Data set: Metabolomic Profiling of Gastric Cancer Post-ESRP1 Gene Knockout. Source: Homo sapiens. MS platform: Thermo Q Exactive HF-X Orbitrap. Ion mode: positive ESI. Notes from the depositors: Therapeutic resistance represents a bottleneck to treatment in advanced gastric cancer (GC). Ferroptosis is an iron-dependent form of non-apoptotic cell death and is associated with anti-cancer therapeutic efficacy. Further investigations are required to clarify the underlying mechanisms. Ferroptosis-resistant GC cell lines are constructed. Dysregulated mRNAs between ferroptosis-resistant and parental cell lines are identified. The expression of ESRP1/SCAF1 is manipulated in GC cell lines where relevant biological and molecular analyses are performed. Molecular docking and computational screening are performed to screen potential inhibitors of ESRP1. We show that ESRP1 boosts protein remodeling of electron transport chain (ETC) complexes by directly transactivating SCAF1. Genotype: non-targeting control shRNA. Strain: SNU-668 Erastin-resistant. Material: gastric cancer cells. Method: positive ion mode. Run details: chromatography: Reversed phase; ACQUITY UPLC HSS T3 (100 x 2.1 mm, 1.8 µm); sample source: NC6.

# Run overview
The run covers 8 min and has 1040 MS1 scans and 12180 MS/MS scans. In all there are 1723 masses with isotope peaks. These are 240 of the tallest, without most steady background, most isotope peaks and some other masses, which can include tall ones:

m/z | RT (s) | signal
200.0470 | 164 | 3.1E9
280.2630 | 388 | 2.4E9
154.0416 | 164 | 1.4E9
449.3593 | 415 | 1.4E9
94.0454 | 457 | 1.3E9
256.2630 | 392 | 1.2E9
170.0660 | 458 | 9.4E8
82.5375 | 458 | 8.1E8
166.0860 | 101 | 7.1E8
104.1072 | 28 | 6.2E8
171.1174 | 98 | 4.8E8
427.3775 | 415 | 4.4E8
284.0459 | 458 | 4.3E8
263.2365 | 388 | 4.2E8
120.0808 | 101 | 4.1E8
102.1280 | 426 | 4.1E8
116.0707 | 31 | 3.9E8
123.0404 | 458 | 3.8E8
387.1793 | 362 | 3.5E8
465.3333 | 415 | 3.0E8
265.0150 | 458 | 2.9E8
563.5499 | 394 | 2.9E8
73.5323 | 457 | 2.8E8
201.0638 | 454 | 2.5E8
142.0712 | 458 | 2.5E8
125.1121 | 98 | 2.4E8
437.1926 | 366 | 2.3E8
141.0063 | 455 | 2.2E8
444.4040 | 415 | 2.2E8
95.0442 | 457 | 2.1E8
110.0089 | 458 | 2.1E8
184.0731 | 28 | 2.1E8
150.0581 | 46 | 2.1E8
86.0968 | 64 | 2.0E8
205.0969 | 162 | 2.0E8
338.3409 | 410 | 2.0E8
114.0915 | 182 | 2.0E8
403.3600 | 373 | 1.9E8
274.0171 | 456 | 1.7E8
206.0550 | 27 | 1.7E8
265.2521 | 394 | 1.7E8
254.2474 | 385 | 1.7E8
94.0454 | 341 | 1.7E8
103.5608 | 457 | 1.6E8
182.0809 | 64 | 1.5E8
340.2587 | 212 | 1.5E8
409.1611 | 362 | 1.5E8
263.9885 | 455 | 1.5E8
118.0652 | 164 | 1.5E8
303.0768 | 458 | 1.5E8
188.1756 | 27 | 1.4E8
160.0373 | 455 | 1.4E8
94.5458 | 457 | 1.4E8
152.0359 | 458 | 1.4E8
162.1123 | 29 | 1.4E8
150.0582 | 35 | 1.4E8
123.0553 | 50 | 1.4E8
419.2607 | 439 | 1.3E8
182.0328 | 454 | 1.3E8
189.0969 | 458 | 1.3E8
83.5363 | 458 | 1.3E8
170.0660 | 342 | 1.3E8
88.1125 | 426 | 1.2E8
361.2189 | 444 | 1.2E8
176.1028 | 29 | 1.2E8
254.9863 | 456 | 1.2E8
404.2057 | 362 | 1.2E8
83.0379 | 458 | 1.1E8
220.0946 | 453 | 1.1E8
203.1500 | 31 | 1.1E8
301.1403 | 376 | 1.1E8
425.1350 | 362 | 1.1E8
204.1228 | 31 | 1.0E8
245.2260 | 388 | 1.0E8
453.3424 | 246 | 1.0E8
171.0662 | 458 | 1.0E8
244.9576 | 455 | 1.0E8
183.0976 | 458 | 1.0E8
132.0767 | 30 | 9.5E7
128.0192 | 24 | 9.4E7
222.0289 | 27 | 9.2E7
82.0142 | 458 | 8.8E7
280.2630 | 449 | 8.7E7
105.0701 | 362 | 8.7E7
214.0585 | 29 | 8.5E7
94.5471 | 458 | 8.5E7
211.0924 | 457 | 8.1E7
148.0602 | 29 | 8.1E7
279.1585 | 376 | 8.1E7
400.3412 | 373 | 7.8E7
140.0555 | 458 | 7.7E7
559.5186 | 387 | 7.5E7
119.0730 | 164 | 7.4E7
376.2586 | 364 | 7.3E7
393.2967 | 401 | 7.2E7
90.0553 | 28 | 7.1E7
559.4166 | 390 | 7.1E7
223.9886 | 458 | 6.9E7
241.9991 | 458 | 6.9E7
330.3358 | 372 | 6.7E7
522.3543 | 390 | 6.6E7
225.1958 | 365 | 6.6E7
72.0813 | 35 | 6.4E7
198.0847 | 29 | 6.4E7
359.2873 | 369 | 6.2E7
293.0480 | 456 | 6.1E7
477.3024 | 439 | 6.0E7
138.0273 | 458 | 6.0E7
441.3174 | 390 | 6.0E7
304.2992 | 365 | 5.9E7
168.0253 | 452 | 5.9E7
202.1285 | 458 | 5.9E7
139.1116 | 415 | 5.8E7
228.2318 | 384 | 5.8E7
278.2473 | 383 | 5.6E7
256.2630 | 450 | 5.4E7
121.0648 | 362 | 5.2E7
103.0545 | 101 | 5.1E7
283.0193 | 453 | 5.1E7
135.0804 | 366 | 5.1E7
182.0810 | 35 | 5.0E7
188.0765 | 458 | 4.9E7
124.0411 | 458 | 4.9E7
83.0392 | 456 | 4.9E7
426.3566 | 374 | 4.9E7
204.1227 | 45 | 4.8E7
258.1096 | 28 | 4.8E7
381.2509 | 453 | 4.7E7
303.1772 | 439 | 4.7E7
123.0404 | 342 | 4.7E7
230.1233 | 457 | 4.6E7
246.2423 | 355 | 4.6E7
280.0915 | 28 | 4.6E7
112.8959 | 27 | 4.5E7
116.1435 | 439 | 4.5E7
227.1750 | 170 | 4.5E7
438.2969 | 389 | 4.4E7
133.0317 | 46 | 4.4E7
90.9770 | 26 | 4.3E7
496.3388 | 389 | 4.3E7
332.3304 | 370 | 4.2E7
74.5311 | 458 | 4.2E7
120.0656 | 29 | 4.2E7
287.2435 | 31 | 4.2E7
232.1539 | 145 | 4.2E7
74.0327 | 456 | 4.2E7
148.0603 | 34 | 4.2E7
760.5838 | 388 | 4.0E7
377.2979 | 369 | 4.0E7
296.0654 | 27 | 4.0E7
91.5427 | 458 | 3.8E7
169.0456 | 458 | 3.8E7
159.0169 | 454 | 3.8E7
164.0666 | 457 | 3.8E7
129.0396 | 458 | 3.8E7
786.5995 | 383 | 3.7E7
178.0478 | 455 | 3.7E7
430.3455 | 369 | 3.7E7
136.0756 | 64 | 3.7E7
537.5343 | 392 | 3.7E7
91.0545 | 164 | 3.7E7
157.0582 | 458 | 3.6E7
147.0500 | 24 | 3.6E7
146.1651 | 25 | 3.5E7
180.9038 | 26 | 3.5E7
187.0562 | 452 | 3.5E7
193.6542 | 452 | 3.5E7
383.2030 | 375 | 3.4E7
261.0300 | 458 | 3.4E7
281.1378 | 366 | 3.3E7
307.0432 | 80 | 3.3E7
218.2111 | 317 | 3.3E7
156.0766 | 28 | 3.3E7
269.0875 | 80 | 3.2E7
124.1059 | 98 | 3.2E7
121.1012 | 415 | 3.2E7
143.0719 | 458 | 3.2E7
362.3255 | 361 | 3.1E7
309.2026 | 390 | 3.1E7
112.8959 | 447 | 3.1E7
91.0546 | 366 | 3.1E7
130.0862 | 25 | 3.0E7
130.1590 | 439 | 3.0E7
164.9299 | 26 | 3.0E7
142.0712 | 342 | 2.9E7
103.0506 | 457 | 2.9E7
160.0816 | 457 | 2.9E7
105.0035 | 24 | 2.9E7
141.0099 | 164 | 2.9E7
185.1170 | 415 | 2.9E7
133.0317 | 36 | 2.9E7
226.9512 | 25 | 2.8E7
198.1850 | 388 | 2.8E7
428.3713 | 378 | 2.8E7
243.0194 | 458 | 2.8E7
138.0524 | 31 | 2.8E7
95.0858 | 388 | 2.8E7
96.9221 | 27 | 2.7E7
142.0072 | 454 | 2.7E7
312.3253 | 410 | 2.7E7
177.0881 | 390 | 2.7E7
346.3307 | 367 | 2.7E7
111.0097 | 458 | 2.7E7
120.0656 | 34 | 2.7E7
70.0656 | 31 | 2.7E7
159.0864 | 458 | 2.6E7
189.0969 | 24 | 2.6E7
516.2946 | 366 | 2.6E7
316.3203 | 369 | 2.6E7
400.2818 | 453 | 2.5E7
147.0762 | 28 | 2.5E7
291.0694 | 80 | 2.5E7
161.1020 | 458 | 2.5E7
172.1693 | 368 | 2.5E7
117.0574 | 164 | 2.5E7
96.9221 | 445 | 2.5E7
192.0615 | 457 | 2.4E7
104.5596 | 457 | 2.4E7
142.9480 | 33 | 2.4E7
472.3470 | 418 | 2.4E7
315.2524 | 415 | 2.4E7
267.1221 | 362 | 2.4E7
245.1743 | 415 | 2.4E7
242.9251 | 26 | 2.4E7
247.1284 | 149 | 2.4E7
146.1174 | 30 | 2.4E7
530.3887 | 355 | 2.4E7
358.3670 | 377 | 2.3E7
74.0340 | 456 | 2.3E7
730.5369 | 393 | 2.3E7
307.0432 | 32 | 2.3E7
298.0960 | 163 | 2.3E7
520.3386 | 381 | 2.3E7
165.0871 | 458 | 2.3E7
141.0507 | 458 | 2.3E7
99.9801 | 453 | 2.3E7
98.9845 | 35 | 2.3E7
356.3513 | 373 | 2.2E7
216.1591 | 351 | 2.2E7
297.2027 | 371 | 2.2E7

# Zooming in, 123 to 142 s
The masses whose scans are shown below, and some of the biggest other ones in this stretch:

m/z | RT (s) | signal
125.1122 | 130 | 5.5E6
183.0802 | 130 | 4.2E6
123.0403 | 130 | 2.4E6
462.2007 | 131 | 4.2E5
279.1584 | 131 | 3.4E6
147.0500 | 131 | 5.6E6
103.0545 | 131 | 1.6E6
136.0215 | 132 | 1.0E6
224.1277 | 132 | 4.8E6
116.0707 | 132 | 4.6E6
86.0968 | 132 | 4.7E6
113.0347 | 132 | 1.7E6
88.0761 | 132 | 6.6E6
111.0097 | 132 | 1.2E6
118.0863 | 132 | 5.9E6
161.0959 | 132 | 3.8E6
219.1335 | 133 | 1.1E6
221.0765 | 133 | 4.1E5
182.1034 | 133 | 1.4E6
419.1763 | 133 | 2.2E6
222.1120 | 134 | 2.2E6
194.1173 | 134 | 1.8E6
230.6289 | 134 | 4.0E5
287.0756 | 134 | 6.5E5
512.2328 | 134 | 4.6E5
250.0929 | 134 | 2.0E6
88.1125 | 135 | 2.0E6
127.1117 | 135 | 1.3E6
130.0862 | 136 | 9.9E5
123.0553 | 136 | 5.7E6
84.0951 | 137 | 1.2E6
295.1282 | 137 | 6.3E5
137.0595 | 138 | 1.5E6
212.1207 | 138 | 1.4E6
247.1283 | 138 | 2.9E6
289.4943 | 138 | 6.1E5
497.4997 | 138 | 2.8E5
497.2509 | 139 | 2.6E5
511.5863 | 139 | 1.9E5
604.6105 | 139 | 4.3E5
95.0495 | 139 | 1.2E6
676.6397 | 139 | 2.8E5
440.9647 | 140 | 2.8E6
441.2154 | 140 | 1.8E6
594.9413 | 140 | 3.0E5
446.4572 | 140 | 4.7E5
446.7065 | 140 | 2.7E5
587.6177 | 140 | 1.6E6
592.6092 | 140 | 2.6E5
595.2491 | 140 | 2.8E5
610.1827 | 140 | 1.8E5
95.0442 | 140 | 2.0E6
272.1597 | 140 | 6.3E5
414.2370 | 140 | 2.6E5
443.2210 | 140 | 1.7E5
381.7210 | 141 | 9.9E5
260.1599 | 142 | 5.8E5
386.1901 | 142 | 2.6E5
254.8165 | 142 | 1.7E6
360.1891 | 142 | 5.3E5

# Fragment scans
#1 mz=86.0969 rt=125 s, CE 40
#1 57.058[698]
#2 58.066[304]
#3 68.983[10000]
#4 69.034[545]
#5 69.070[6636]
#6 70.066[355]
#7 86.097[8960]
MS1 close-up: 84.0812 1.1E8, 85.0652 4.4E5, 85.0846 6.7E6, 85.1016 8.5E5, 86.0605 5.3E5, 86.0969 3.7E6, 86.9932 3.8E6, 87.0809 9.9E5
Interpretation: Composition C5H12N+; not identified further.

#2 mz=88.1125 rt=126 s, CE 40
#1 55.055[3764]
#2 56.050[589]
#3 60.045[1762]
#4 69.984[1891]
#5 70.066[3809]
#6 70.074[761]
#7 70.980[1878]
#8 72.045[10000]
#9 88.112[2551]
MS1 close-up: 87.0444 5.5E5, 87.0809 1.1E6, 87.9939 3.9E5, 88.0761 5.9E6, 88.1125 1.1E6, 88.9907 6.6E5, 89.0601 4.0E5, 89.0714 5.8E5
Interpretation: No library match. No confident formula. The spectrum may be mixed.

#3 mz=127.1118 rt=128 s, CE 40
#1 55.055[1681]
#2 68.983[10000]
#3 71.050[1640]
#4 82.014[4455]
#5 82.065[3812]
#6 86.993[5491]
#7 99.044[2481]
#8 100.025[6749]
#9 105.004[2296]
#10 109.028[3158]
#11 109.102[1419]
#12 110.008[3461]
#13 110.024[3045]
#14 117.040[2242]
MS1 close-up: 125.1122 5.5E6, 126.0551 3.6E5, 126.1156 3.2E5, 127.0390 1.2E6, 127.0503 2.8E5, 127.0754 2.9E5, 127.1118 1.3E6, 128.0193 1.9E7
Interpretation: Best ion formula, uncertain: C8H15O+. This ion alone may not settle the call. Much of the strong signal is not assigned to this ion. The spectrum may be mixed.

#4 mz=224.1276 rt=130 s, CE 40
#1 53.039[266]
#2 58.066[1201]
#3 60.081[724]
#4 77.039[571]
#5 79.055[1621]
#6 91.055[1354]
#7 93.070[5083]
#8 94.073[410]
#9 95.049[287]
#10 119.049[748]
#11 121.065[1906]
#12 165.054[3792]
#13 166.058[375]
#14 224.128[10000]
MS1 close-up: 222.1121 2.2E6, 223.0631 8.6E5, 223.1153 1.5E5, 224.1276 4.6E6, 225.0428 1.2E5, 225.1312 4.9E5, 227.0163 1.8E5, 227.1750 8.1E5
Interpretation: Composition C12H18NO3+; not identified further.
Candidates for C12H18NO3 [M]+, with the chance of each: tyrosine betaine, C[N+](C)(C)C(Cc1ccc(O)cc1)C(=O)O (0.10); C[N+](C)(C)CC(OC(=O)O)c1ccccc1 (in silico) (0.05); none of these (0.85)
Assigned peaks: 53.039: C4H5+ loss of C8H13NO3; 58.066: C3H8N+ loss of C9H10O3; 60.081: C3H10N+ loss of C9H8O3; 77.039: C6H5+ loss of C6H13NO3; 79.055: C6H7+ loss of C6H11NO3; 91.055: C7H7+ loss of C5H11NO3; 93.070: C7H9+ loss of C5H9NO3; 95.049: C6H7O+ loss of C6H11NO2; 119.049: C8H7O+ loss of C4H11NO2; 121.065: C8H9O+ loss of C4H9NO2; 165.054: C9H9O3+ loss of C3H9N; 224.128: precursor

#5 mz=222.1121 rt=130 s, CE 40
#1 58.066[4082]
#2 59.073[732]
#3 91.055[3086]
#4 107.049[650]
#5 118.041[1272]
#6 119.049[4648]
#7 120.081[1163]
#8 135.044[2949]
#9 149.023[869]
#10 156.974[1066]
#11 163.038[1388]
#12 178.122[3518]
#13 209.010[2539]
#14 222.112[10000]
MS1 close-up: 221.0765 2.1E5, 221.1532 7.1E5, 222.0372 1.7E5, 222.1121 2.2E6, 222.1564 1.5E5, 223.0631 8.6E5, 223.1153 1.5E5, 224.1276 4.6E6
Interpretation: Composition C12H16NO3+; not identified further.
Candidates for C12H16NO3 [M]+, with the chance of each: C[N+](C)(C)CC(=O)c1ccc(C(=O)O)cc1 (in silico) (0.14); C[N+](C)(C)C(C(=O)O)C(=O)c1ccccc1 (in silico) (0.03); none of these (0.83)
Assigned peaks: 58.066: C3H8N+ loss of C9H8O3; 91.055: C7H7+ loss of C5H9NO3; 107.049: C7H7O+ loss of C5H9NO2; 118.041: C8H6O+•; 119.049: C8H7O+ loss of C4H9NO2; 120.081: C8H10N+ loss of C4H6O3; 135.044: C8H7O2+ loss of C4H9NO; 149.023: C8H5O3+ loss of C4H11N; 163.038: C9H7O3+ loss of C3H9N; 178.122: C11H16NO+ loss of CO2; 222.112: precursor

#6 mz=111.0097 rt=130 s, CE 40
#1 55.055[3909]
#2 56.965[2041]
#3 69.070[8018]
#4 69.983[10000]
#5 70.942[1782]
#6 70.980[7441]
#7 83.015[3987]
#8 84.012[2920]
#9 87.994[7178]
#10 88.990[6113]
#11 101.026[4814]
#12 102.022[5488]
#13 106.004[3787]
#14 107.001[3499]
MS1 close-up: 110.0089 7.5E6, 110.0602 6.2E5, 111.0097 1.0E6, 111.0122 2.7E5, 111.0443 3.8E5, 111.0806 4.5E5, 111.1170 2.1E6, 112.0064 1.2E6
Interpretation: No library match. No confident formula. Neutral losses: CO to 83.015. The spectrum may be mixed.

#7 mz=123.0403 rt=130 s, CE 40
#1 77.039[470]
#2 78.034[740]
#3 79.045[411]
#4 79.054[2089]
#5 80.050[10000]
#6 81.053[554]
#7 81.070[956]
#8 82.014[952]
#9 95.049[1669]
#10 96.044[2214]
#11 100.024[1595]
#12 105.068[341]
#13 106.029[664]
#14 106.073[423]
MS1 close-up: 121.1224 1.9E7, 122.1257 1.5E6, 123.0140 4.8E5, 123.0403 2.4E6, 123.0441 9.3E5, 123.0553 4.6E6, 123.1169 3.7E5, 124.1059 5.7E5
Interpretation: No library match. No confident formula. The spectrum may be mixed.

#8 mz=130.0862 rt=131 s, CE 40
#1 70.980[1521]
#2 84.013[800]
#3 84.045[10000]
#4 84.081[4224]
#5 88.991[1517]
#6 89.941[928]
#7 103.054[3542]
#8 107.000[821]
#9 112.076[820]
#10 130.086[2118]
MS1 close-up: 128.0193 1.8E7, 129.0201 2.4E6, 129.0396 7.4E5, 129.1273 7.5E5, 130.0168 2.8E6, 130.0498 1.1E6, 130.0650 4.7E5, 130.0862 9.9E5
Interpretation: Composition C6H12NO2+; not identified further.
Candidates for C6H11NO2 [M+H]+, with the chance of each: Isonipecotic acid, O=C(O)C1CCNCC1 (0.10); none of these (0.90)
Assigned peaks: 84.045: C4H6NO+ loss of C2H6O; 84.081: C5H10N+ loss of CH2O2; 112.076: C6H10NO+ loss of H2O; 130.086: precursor

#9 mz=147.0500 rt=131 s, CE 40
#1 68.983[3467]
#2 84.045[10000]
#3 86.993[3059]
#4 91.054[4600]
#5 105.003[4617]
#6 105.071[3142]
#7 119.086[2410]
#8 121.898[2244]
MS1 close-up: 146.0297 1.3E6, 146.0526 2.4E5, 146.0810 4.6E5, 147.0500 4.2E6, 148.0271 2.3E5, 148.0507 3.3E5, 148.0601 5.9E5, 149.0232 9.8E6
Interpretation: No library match. No confident formula. Neutral losses: C3H6 to 105.003.

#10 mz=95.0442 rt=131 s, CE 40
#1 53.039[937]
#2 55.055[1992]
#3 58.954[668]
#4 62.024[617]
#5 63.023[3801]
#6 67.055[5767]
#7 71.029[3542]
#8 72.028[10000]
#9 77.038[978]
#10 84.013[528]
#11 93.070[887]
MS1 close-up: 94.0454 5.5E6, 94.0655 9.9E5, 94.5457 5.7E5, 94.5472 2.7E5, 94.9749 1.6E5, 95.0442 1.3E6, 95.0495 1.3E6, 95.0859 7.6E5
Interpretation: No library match. No confident formula. The spectrum may be mixed.

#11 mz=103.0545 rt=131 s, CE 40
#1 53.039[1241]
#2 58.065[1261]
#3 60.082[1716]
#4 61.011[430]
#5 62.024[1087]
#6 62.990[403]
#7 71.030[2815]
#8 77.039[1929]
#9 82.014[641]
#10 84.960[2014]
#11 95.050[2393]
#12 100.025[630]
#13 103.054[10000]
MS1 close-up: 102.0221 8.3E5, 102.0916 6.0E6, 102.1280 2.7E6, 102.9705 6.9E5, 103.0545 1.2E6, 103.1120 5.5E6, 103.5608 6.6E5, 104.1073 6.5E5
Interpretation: Best ion formula, uncertain: C8H7+. This ion alone may not settle the call. The spectrum may be mixed.

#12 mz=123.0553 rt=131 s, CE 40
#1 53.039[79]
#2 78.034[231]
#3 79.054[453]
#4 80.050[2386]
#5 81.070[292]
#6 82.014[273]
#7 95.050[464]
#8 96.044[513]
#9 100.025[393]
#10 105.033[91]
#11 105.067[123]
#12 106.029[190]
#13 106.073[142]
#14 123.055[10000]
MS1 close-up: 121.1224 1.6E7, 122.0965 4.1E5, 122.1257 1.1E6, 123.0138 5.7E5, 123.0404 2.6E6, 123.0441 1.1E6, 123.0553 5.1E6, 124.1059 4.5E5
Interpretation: Likely Nicotinamide, NC(=O)c1cccnc1 (C6H6N2O, [M+H]+).
Candidates for C6H6N2O [M+H]+, with the chance of each: Nicotinamide, NC(=O)c1cccnc1 (0.71); none of these (0.29)
Assigned peaks: 78.034: C5H4N+ loss of CH3NO; 80.050: C5H6N+ loss of HNCO; 96.044: C5H6NO+ loss of HCN; 106.029: C6H4NO+ loss of NH3; 123.055: precursor

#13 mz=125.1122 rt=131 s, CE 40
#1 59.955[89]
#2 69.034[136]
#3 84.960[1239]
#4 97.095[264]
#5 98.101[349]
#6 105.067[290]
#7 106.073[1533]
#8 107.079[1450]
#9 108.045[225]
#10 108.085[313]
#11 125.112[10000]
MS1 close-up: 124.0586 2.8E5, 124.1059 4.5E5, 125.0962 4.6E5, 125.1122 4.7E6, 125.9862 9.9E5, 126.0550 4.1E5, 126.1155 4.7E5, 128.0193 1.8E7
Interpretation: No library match. No confident formula. Neutral losses: HCN to 98.101.

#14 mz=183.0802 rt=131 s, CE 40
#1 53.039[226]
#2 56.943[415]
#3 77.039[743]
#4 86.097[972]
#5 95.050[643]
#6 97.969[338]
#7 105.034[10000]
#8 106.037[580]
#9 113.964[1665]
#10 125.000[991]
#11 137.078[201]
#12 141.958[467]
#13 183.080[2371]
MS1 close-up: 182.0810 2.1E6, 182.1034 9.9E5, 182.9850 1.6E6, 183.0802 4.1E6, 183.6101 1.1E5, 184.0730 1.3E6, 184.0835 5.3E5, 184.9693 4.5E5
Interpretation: Best structure, with high confidence: Benzophenone, O=C(c1ccccc1)c1ccccc1 (C13H10O, [M+H]+).
Candidates for C13H10O [M+H]+, with the chance of each: Benzophenone, O=C(c1ccccc1)c1ccccc1 (0.93); none of these (0.07)
Assigned peaks: 77.039: C6H5+ phenyl; 95.050: C6H7O+ loss of C7H4; 105.034: C7H5O+ benzoyl; 183.080: precursor

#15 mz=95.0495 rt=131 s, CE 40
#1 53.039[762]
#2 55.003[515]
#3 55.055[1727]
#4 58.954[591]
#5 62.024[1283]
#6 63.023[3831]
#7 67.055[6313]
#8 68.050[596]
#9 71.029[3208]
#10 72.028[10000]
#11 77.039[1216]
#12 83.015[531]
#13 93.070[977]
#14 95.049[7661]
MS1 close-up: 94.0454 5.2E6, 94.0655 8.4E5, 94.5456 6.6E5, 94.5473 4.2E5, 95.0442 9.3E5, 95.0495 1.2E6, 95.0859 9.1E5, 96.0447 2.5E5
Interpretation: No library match. No confident formula. Neutral losses: CO to 67.055, CH4O to 63.023. Low-mass fragments fit 77.039 C6H5+, 67.055 C5H7+, 63.023 C5H3+, 55.055 C4H7+, 53.039 C4H5+. The spectrum may be mixed.

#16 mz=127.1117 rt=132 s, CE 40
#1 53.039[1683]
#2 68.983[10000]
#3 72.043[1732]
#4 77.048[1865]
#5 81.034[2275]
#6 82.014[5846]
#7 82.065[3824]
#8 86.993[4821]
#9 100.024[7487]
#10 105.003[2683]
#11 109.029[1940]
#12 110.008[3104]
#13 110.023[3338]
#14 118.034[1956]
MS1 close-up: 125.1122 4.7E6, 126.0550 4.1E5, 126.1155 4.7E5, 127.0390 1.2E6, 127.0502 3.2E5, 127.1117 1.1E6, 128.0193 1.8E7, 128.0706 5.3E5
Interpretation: Best ion formula, uncertain: C8H15O+. This ion alone may not settle the call. Much of the strong signal is not assigned to this ion. The spectrum may be mixed.

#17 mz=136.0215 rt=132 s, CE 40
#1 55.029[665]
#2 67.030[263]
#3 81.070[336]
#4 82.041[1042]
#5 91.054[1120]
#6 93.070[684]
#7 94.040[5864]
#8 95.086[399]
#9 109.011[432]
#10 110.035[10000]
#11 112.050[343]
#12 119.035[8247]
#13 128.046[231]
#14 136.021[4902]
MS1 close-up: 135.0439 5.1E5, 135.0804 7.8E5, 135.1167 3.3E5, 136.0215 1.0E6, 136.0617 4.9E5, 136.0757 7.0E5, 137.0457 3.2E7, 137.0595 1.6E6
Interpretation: Best ion formula, uncertain: C7H6NS+. The call may need more than this one scan. Much of the strong signal is not assigned to this ion. The spectrum may be mixed.

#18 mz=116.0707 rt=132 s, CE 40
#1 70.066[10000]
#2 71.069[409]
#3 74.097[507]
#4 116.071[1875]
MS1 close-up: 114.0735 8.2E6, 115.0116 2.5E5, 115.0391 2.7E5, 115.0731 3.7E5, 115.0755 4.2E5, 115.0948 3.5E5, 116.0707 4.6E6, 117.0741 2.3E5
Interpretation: Likely Proline, O=C(O)C1CCCN1 (C5H9NO2, [M+H]+).
Candidates for C5H9NO2 [M+H]+, with the chance of each: Proline, O=C(O)C1CCCN1 (0.77); none of these (0.23)
Assigned peaks: 70.066: C4H8N+ pyrrolinium (proline/pyrrolidine immonium); 116.071: precursor

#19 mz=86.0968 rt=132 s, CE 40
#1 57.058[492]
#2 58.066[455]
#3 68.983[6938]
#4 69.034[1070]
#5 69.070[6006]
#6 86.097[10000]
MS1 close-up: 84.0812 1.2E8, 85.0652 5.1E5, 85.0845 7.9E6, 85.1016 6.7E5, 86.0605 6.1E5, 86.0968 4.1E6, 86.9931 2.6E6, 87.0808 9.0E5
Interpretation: Composition C5H12N+; not identified further.

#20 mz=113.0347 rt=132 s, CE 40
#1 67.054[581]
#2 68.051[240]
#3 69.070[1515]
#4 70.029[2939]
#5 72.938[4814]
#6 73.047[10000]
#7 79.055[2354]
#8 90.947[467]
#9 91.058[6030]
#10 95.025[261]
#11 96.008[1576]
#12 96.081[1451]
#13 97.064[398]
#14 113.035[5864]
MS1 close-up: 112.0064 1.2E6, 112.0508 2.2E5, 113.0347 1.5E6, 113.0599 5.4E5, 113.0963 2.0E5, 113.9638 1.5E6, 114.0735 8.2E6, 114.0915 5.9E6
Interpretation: Best ion formula, uncertain: C4H5N2O2+. Much of the strong signal is not assigned to this ion.

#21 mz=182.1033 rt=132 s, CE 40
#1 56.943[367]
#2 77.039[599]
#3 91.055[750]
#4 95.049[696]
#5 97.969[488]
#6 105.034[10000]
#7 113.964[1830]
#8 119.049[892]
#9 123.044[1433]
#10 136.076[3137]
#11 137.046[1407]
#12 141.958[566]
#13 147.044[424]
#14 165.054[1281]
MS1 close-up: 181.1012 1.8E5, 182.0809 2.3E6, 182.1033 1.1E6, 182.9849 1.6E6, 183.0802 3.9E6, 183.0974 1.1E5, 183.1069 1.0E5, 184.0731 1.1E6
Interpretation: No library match. No confident formula. Low-mass fragments fit 137.046 C5H5N4O+, 136.076 C8H10NO+, 123.044 C7H7O2+. Commonly read as 136.076 (tyrosine immonium), though other structures fit. The spectrum may be mixed.

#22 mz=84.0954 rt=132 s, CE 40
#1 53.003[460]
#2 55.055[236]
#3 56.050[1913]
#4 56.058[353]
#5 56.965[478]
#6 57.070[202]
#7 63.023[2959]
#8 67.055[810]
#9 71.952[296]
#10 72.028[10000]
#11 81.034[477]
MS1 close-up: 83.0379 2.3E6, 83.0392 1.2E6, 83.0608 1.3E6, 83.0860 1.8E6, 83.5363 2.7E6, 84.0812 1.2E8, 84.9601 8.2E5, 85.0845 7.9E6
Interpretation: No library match. No confident formula. The spectrum may be mixed.

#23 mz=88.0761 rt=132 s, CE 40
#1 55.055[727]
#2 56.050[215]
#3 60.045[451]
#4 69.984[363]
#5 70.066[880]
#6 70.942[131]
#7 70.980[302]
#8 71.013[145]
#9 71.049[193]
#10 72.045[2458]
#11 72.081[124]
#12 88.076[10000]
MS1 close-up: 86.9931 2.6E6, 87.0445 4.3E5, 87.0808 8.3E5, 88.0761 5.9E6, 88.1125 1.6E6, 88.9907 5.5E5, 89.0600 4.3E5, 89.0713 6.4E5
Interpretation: Composition C4H10NO+; not identified further.
Candidates for C4H9NO [M+H]+, with the chance of each: Isobutyramide, CC(C)C(N)=O (0.34); Dimethylacetamide, CC(=O)N(C)C (0.17); Butyramide, CCCC(N)=O (0.13); 2-amino-2-methylcyclopropan-1-ol, CC1(N)CC1O (0.04); butanal oxime, CCCC=NO (0.04); none of these (0.28)
Assigned peaks: 56.050: C3H6N+ loss of CH4O; 60.045: C2H6NO+ loss of C2H4; 70.066: C4H8N+ loss of H2O; 71.049: C4H7O+ loss of NH3; 72.045: C3H6NO+ loss of CH4; 88.076: precursor

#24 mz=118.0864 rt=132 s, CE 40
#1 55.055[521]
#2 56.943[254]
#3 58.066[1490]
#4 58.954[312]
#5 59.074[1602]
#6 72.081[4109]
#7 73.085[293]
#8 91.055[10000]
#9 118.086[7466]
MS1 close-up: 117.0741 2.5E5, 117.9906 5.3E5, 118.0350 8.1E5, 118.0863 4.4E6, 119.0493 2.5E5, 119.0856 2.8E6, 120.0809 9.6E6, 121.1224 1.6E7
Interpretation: Composition C5H12NO2+; not identified further.

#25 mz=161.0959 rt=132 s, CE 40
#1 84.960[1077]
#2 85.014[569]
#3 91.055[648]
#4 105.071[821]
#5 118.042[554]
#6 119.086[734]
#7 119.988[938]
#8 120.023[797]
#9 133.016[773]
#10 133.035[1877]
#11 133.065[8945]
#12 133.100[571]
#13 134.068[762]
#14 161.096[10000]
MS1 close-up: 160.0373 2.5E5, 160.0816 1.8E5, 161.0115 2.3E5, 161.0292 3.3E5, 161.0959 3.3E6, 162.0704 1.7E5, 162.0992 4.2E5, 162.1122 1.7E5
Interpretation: Likely formula C11H12O ([M+H]+, ion C11H13O+).
Candidates, with the chance of each: Ethyl 3-phenylpropionate, CCOC(=O)CCc1ccccc1 as [M+H-H2O]+ (0.07); 1-(4-prop-2-enylphenyl)ethanone, C=CCc1ccc(C(C)=O)cc1 as [M+H]+ (0.04); none of these (0.89)
Assigned peaks: 91.055: C7H7+ loss of C4H6O; 105.071: C8H9+ loss of C3H4O; 119.086: C9H11+ loss of C2H2O; 133.065: C9H9O+ loss of C2H4; 161.096: precursor

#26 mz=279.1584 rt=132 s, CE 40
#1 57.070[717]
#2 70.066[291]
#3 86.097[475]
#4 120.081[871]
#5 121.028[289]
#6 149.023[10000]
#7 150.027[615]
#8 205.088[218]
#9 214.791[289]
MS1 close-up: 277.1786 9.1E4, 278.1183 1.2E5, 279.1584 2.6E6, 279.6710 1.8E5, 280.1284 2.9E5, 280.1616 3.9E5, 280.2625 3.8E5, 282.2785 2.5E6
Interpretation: Tentatively Dibutyl phthalate, CCCCOC(=O)c1ccccc1C(=O)OCCCC or a related isomer (C16H22O4, [M+H]+). Class: Benzene and substituted derivatives.
Assigned peaks: 57.070: C4H9+; 149.023: C8H5O3+ loss of C8H18O

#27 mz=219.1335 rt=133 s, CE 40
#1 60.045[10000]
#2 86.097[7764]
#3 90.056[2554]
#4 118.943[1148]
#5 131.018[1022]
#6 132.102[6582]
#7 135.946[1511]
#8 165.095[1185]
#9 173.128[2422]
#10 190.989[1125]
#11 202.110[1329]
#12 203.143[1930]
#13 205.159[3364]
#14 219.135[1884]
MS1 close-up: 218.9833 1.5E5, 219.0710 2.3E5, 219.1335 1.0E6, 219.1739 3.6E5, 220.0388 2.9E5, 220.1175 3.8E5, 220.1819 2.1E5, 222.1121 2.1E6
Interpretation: Tentatively Serylleucine, CC(C)CC(NC(=O)C(N)CO)C(=O)O or a related isomer (C9H18N2O4, [M+H]+). Class: Carboxylic acids and derivatives. A better scan would help confirm this.
Assigned peaks: 60.045: C2H6NO+ loss of C7H13NO3; 86.097: C5H12N+ loss of C4H7NO4; 90.056: C3H8NO2+ loss of C6H11NO2; 132.102: C6H14NO2+ loss of C3H5NO2; 173.128: C8H17N2O2+ loss of CH2O2; 219.135: precursor

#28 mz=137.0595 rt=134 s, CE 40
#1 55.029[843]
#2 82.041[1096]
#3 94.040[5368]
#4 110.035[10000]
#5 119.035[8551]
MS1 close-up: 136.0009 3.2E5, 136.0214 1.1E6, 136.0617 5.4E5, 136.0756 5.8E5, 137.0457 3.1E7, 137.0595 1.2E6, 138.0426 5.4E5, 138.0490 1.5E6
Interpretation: Best ion formula, uncertain: C8H9O2+. A better scan would help confirm this. The spectrum may be mixed.

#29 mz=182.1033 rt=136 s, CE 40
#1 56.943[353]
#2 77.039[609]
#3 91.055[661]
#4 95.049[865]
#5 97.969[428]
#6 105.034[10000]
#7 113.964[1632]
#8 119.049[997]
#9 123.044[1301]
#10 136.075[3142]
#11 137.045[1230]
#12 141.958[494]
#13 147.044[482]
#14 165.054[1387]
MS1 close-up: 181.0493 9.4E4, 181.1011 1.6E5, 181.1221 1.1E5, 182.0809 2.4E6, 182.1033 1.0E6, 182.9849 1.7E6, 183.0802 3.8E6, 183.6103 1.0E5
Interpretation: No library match. No confident formula. Low-mass fragments fit 123.044 C7H7O2+. The spectrum may be mixed.

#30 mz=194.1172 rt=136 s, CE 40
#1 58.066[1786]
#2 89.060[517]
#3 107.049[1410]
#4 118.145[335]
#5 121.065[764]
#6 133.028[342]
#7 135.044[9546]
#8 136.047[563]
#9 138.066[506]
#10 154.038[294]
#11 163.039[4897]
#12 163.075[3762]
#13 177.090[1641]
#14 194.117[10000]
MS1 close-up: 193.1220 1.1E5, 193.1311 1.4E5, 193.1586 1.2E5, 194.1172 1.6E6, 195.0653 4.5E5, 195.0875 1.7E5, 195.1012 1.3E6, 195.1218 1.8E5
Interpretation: Likely formula C11H15NO2 ([M+H]+, ion C11H16NO2+).
Candidates for C11H15NO2 [M+H]+, with the chance of each: 3,4-Methylenedioxy-N-methylamphetamine (MDMA), CNC(C)Cc1ccc2c(c1)OCO2 (0.12); n-methylsalsolinol, CC1c2cc(O)c(O)cc2CCN1C (0.05); 4-[2-(methylamino)propyl]benzoic acid, CNC(C)Cc1ccc(C(=O)O)cc1 (0.04); none of these (0.79)
Assigned peaks: 58.066: C3H8N+ loss of C8H8O2; 107.049: C7H7O+ loss of C4H9NO; 121.065: C8H9O+ loss of C3H7NO; 135.044: C8H7O2+ loss of C3H9N; 163.075: C10H11O2+ loss of CH5N; 194.117: precursor

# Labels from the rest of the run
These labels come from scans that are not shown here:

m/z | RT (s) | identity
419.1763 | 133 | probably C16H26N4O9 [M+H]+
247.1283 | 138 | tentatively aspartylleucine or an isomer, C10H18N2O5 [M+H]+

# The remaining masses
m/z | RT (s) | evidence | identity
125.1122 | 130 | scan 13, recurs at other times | unassigned (perhaps background, or a peak's tail)
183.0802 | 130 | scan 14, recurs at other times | Benzophenone, C13H10O [M+H]+, usually a lab contaminant (perhaps background, or a peak's tail)
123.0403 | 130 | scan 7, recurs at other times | unassigned (perhaps background, or a peak's tail)
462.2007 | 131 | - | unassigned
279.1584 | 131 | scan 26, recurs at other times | tentatively Dibutyl phthalate or an isomer, C16H22O4 [M+H]+, usually a lab contaminant (perhaps background, or a peak's tail)
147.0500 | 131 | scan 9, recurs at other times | unassigned (perhaps background, or a peak's tail)
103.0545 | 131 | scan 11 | tentatively C8H7+ (the spectrum may be mixed)
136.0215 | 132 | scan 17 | tentatively C7H6NS+ (the spectrum may be mixed)
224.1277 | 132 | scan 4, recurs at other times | C12H18NO3+ (perhaps background, or a peak's tail)
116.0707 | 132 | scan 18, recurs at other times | likely Proline, C5H9NO2 [M+H]+ (perhaps background, or a peak's tail)
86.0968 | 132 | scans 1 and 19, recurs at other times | probably C5H12N+ (perhaps background, or a peak's tail)
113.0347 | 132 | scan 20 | tentatively C4H5N2O2+ (the spectrum may be mixed)
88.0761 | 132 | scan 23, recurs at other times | C4H10NO+ (perhaps background, or a peak's tail)
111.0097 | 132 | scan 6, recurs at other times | unassigned (perhaps background, or a peak's tail)
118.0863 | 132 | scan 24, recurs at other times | probably C5H12NO2+ (perhaps background, or a peak's tail)
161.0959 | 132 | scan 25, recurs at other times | probably C11H12O [M+H]+ (perhaps background, or a peak's tail)
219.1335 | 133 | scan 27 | tentatively Serylleucine or an isomer, C9H18N2O4 [M+H]+
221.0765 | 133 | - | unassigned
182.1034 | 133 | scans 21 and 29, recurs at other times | unassigned (perhaps background, or a peak's tail)
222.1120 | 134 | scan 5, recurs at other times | C12H16NO3+ (perhaps background, or a peak's tail)
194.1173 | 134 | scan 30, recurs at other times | probably C11H15NO2 [M+H]+ (perhaps background, or a peak's tail)
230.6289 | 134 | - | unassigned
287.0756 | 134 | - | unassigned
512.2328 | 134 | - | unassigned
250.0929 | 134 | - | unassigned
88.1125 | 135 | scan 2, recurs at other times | unassigned (perhaps background, or a peak's tail)
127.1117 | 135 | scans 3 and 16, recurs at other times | tentatively C8H15O+ (the spectrum may be mixed) (perhaps background, or a peak's tail)
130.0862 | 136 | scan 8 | C6H12NO2+
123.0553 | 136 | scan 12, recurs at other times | likely Nicotinamide, C6H6N2O [M+H]+ (perhaps background, or a peak's tail)
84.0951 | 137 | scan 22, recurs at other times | unassigned (perhaps background, or a peak's tail)
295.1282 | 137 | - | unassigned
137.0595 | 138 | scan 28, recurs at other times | tentatively C8H9O2+ (the spectrum may be mixed) (perhaps background, or a peak's tail)
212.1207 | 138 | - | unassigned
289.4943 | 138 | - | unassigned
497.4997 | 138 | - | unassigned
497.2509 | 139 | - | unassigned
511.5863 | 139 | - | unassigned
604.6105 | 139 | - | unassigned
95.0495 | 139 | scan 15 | unassigned
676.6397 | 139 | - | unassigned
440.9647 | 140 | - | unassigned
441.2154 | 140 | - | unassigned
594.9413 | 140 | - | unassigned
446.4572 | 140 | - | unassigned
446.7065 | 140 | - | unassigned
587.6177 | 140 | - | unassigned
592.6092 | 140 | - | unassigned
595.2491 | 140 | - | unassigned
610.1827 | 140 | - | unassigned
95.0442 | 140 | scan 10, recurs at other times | unassigned (perhaps background, or a peak's tail)
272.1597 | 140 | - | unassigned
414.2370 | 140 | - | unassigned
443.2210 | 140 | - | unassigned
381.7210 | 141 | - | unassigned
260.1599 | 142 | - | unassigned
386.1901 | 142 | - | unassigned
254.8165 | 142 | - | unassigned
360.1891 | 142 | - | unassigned